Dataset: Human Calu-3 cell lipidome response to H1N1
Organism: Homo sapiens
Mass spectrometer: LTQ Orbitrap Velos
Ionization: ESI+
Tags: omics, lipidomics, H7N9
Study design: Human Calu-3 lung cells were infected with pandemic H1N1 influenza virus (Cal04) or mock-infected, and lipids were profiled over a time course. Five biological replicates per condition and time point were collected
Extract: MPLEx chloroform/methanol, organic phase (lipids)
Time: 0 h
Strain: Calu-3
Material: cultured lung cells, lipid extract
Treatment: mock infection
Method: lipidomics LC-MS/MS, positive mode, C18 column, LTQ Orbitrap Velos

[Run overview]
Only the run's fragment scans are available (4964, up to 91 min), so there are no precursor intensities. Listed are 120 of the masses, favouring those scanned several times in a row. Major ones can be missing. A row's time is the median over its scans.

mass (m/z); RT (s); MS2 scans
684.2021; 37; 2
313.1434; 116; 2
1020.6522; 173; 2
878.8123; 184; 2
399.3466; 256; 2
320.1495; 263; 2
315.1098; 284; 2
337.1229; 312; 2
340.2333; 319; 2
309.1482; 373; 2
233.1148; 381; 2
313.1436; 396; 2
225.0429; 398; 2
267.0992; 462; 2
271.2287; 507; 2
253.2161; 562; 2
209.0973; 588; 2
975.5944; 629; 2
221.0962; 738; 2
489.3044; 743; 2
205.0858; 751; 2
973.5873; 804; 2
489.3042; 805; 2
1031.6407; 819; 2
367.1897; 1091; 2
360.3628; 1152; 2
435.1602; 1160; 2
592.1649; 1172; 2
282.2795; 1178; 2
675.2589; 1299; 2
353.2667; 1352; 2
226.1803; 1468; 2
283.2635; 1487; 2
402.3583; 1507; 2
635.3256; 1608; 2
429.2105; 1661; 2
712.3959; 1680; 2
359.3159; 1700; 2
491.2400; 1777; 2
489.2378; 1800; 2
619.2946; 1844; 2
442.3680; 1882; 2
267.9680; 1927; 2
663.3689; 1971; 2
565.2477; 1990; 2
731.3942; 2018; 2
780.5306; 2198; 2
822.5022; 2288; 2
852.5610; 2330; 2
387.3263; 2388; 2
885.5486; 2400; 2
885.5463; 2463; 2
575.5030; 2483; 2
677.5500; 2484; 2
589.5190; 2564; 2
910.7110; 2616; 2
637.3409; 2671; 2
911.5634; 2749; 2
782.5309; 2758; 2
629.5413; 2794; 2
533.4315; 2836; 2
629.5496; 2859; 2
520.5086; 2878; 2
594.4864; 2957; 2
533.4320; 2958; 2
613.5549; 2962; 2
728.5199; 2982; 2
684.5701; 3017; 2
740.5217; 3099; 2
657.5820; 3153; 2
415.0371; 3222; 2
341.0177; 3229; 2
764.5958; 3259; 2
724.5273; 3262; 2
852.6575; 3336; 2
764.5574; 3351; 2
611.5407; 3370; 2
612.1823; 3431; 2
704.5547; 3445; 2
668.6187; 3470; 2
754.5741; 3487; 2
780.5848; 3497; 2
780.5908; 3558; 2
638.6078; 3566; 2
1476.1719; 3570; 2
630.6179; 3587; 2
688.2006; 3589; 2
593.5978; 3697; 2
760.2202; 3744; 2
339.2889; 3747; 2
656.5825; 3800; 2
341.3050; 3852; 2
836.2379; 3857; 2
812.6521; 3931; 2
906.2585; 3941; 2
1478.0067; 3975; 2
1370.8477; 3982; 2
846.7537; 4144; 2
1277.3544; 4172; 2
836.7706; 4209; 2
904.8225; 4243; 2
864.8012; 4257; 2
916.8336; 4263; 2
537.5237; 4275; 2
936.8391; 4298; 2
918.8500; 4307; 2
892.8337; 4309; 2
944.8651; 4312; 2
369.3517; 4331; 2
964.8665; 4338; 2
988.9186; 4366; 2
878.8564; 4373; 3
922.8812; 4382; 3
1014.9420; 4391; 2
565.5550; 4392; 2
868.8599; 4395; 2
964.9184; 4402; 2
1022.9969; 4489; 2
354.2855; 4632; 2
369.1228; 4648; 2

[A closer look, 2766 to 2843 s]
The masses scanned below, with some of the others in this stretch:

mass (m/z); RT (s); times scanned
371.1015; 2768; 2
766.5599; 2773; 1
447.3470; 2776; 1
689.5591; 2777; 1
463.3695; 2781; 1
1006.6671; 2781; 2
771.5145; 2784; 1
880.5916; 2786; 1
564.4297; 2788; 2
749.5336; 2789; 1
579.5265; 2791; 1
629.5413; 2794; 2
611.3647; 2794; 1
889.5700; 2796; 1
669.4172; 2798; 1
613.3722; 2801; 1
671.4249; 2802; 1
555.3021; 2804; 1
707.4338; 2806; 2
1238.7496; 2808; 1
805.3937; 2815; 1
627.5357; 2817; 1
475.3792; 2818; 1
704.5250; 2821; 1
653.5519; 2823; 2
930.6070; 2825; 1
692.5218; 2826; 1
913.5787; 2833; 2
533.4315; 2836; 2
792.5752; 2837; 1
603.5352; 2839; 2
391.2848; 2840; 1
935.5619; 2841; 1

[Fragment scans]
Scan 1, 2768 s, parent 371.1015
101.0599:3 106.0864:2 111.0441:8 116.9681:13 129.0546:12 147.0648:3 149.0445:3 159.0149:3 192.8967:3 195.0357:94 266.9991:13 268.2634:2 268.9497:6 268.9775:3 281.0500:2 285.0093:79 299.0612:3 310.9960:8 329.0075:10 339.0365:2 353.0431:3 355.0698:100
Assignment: Likely siloxane background ion. Confidence 0.95.

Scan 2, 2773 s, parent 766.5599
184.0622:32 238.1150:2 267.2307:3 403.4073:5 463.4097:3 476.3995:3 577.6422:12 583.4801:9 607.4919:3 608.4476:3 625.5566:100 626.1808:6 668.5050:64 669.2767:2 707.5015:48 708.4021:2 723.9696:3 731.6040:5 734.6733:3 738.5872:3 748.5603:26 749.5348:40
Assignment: Ion formula probably C40H81NO10P+. This scan alone may not settle the call.

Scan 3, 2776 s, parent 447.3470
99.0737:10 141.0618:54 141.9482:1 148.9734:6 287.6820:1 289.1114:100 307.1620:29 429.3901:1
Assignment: Ion formula probably C28H47O4+. This scan alone may not settle the call. Some main peaks are unassigned, so the spectrum may be mixed.

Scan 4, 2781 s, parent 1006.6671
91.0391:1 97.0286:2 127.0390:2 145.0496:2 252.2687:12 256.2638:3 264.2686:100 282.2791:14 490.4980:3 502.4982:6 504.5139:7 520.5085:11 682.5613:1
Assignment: C52H96NO17+; most likely C52H97NO18 as [M+H-H2O]+. No structure assigned. Confidence 0.98. Likely class: Sphingolipids.
Ranked candidates for C52H97NO18 [M+H-H2O]+:
- 0.24 CCCCCCCCCCCCCC=CC(O)C(COC1OC(CO)C(OC2OC(CO)C(OC3OC(CO)C(O)C(O)C3O)C(O)C2O)C(O)C1O)NC(=O)CCCCCCCCCCCCCCC
- 0.06 iGb3Cer d18:1/16:0, CCCCCCCCCCCCCC=CC(O)C(COC1OC(CO)C(OC2OC(CO)C(O)C(OC3OC(CO)C(O)C(O)C3O)C2O)C(O)C1O)NC(=O)CCCCCCCCCCCCCCC
- 0.04 CCCCCCCCCCCCCC=CC(O)C(COC1OC(COC2OC(COC3OC(CO)C(O)C(O)C3O)C(O)C(O)C2O)C(O)C(O)C1O)NC(=O)CCCCCCCCCCCCCCC
- 0.66 none of these

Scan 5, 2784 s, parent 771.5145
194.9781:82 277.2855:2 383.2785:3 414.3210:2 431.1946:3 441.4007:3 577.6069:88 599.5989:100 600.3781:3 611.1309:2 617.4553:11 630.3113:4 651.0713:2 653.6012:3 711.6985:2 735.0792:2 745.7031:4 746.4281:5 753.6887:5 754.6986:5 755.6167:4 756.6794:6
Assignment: Ion formula probably C40H77NaO10P+. This scan alone may not settle the call. Some main peaks are unassigned, so the spectrum may be mixed.

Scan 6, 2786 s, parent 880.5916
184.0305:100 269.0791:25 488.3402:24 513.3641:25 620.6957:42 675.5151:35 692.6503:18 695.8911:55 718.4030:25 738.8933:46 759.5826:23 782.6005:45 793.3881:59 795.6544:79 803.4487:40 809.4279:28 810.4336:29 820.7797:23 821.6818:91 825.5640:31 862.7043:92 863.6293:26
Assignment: Ion formula probably C45H87NO13P+. Some main peaks are unassigned, so the spectrum may be mixed.

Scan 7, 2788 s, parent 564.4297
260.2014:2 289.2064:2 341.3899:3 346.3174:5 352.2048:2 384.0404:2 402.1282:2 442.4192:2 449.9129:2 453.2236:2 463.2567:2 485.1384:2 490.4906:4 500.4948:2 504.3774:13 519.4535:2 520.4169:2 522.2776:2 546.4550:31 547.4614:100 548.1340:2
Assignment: Composition C30H62NO6S+; not identified further. This scan alone may not settle the call.

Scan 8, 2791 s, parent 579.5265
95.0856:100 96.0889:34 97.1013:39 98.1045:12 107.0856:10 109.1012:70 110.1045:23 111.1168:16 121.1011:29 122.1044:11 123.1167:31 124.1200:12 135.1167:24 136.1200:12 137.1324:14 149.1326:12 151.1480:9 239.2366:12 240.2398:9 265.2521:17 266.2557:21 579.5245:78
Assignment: Ion formula probably C37H69O4+.

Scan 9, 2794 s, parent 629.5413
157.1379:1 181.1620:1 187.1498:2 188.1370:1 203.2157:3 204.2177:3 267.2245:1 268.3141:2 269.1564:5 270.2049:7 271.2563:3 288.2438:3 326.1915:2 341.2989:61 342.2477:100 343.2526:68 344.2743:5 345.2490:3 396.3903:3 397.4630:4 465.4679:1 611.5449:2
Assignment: Ion formula probably C41H71O4+. What was isolated is the M+2 isotope of that ion.

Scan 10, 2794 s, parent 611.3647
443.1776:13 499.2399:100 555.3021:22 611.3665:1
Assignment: Fragments: 555.3021 C36H44O3P+, 499.2399 C32H36O3P+, 443.1776 C28H28O3P+. Ion formula probably C40H52O3P+. Confidence 0.66. Likely class: Benzene and substituted derivatives.
Ranked candidates for C40H51O3P [M+H]+:
- 0.10 CC(C)(C)c1ccc(OP(Oc2ccc(-c3ccccc3)cc2)Oc2ccc(C(C)(C)C)cc2C(C)(C)C)c(C(C)(C)C)c1 (in silico)
- 0.90 none of these

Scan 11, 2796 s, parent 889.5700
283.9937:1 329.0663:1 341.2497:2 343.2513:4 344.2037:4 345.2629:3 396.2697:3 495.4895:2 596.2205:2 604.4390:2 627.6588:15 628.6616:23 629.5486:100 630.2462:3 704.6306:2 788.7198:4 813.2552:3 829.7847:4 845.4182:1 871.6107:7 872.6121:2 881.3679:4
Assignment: Tentatively the lipid PI 38:4 (C47H83O13P, [M+H]+). What was isolated is the M+2 isotope of that ion. Confidence 0.53.

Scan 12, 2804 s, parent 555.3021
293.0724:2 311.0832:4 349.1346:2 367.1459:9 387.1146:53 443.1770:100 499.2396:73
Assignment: Assigned product ions: 499.2396 C32H36O3P+, 443.1770 C28H28O3P+, 387.1146 C24H20O3P+, 367.1459 C22H24O3P+. C36H44O3P+; most likely C36H43O3P as [M+H]+. No structure assigned. Confidence 0.86.

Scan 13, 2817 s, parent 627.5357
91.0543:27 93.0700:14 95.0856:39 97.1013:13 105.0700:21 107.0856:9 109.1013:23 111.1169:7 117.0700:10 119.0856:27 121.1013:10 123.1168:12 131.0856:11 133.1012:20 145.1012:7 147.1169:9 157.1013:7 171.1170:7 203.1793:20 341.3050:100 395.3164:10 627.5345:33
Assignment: Assigned ions: 341.3050 C21H41O3+, 95.0856 C7H11+. Ion formula probably C41H71O4+.

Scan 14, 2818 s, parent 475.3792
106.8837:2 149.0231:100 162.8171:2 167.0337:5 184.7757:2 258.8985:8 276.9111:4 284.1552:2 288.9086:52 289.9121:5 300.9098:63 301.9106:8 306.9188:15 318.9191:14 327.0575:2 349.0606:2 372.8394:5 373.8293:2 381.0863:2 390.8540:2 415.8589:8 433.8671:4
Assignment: C30H51O4+; most likely C30H50O4 as [M+H]+. No structure assigned. Some main peaks are unassigned, so the spectrum may be mixed.

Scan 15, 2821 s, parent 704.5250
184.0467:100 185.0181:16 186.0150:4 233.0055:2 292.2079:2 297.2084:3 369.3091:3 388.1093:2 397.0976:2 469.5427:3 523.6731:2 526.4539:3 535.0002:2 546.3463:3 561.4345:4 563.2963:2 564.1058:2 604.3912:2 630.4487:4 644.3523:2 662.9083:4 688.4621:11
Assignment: Ion formula probably C38H75NO8P+. This scan alone may not settle the call.

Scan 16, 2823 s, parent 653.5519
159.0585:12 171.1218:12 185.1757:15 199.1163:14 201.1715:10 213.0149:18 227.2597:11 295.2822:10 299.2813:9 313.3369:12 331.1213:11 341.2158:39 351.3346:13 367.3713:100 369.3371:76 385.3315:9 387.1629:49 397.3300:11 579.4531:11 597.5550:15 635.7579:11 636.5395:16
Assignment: Composition C43H73O4+; not identified further. This scan alone may not settle the call. Some main peaks are unassigned, so the spectrum may be mixed.

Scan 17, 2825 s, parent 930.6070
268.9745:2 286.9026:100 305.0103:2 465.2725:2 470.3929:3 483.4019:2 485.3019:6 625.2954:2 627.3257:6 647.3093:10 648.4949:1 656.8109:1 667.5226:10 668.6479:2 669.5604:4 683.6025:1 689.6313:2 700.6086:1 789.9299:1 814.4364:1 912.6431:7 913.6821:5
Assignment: Ion formula probably C49H89NO13P+. Some main peaks are unassigned, so the spectrum may be mixed.

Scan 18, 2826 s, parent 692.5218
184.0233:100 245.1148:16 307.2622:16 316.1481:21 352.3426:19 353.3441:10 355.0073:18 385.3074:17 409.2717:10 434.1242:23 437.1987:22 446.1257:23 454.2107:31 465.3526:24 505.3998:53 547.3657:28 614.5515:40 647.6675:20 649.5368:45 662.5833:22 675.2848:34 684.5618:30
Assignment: Peaks explained: 505.3998 C28H58O5P+, 184.0233 C7H6NO5+. Tentatively the lipid PE 32:0 (C37H74NO8P, [M+H]+).

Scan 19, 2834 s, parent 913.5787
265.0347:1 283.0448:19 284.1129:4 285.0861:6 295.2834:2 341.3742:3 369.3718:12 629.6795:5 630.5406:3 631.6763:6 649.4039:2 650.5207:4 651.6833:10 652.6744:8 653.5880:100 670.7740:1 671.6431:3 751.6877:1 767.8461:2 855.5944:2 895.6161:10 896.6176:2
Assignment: Tentatively the lipid PI 40:5 (C49H85O13P, [M+H]+). This scan alone may not settle the call. Confidence 0.70.

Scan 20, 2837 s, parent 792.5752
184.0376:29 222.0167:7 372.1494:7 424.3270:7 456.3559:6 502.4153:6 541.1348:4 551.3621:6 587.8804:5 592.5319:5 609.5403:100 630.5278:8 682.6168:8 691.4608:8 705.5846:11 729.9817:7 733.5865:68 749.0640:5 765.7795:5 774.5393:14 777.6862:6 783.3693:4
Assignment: Ion formula probably C42H83NO10P+. Confidence 0.66.

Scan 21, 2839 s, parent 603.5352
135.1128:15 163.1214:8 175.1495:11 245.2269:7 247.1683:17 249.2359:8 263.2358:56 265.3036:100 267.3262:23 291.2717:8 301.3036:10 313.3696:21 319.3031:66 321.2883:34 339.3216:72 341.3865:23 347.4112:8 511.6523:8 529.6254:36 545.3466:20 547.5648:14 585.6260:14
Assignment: Ion formula probably C39H71O4+.

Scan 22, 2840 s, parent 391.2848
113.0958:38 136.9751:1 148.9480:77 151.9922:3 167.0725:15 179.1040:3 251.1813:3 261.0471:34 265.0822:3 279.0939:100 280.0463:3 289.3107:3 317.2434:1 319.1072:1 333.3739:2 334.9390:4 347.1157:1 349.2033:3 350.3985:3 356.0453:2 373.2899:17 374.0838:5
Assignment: Ion formula probably C24H39O4+. Some main peaks are unassigned, so the spectrum may be mixed.

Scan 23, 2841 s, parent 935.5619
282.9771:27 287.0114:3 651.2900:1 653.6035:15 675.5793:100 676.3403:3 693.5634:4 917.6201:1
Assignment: Ion formula probably C49H85NaO13P+. Confidence 0.54.

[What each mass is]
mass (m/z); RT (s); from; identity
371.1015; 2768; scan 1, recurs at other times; probably a siloxane background ion (perhaps background, or a peak's tail)
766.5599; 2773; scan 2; tentatively C40H81NO10P+
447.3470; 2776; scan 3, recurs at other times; tentatively C28H47O4+ (the spectrum may be mixed) (perhaps background, or a peak's tail)
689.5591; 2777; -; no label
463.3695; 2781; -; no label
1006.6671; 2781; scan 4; probably C52H97NO18 [M+H-H2O]+
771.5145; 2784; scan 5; tentatively C40H77NaO10P+ (the spectrum may be mixed)
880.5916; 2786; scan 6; tentatively C45H87NO13P+ (the spectrum may be mixed)
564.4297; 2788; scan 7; probably C30H62NO6S+
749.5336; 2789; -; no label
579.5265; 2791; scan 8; perhaps an isotope peak of C37H69O4+
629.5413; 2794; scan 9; perhaps an isotope peak of C41H71O4+
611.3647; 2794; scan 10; tentatively C40H52O3P+
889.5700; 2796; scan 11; perhaps an isotope peak of C47H84O13P+
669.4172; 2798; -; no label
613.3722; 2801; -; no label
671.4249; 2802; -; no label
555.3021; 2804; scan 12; probably C36H43O3P [M+H]+
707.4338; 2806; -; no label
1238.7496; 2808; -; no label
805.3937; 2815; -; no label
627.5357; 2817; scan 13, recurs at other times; tentatively C41H71O4+ (perhaps background, or a peak's tail)
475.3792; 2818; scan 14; probably C30H50O4 [M+H]+ (the spectrum may be mixed)
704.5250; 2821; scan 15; tentatively C38H75NO8P+
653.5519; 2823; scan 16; probably C43H73O4+ (the spectrum may be mixed)
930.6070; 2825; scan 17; tentatively C49H89NO13P+ (the spectrum may be mixed)
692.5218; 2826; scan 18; tentatively PE 32:0, C37H74NO8P [M+H]+
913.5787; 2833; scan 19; tentatively PI 40:5, C49H85O13P [M+H]+
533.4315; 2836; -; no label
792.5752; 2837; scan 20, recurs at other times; tentatively C42H83NO10P+ (perhaps background, or a peak's tail)
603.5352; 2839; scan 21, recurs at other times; tentatively C39H71O4+ (perhaps background, or a peak's tail)
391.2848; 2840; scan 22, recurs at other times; tentatively C24H39O4+ (the spectrum may be mixed) (perhaps background, or a peak's tail)
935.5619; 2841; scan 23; tentatively C49H85NaO13P+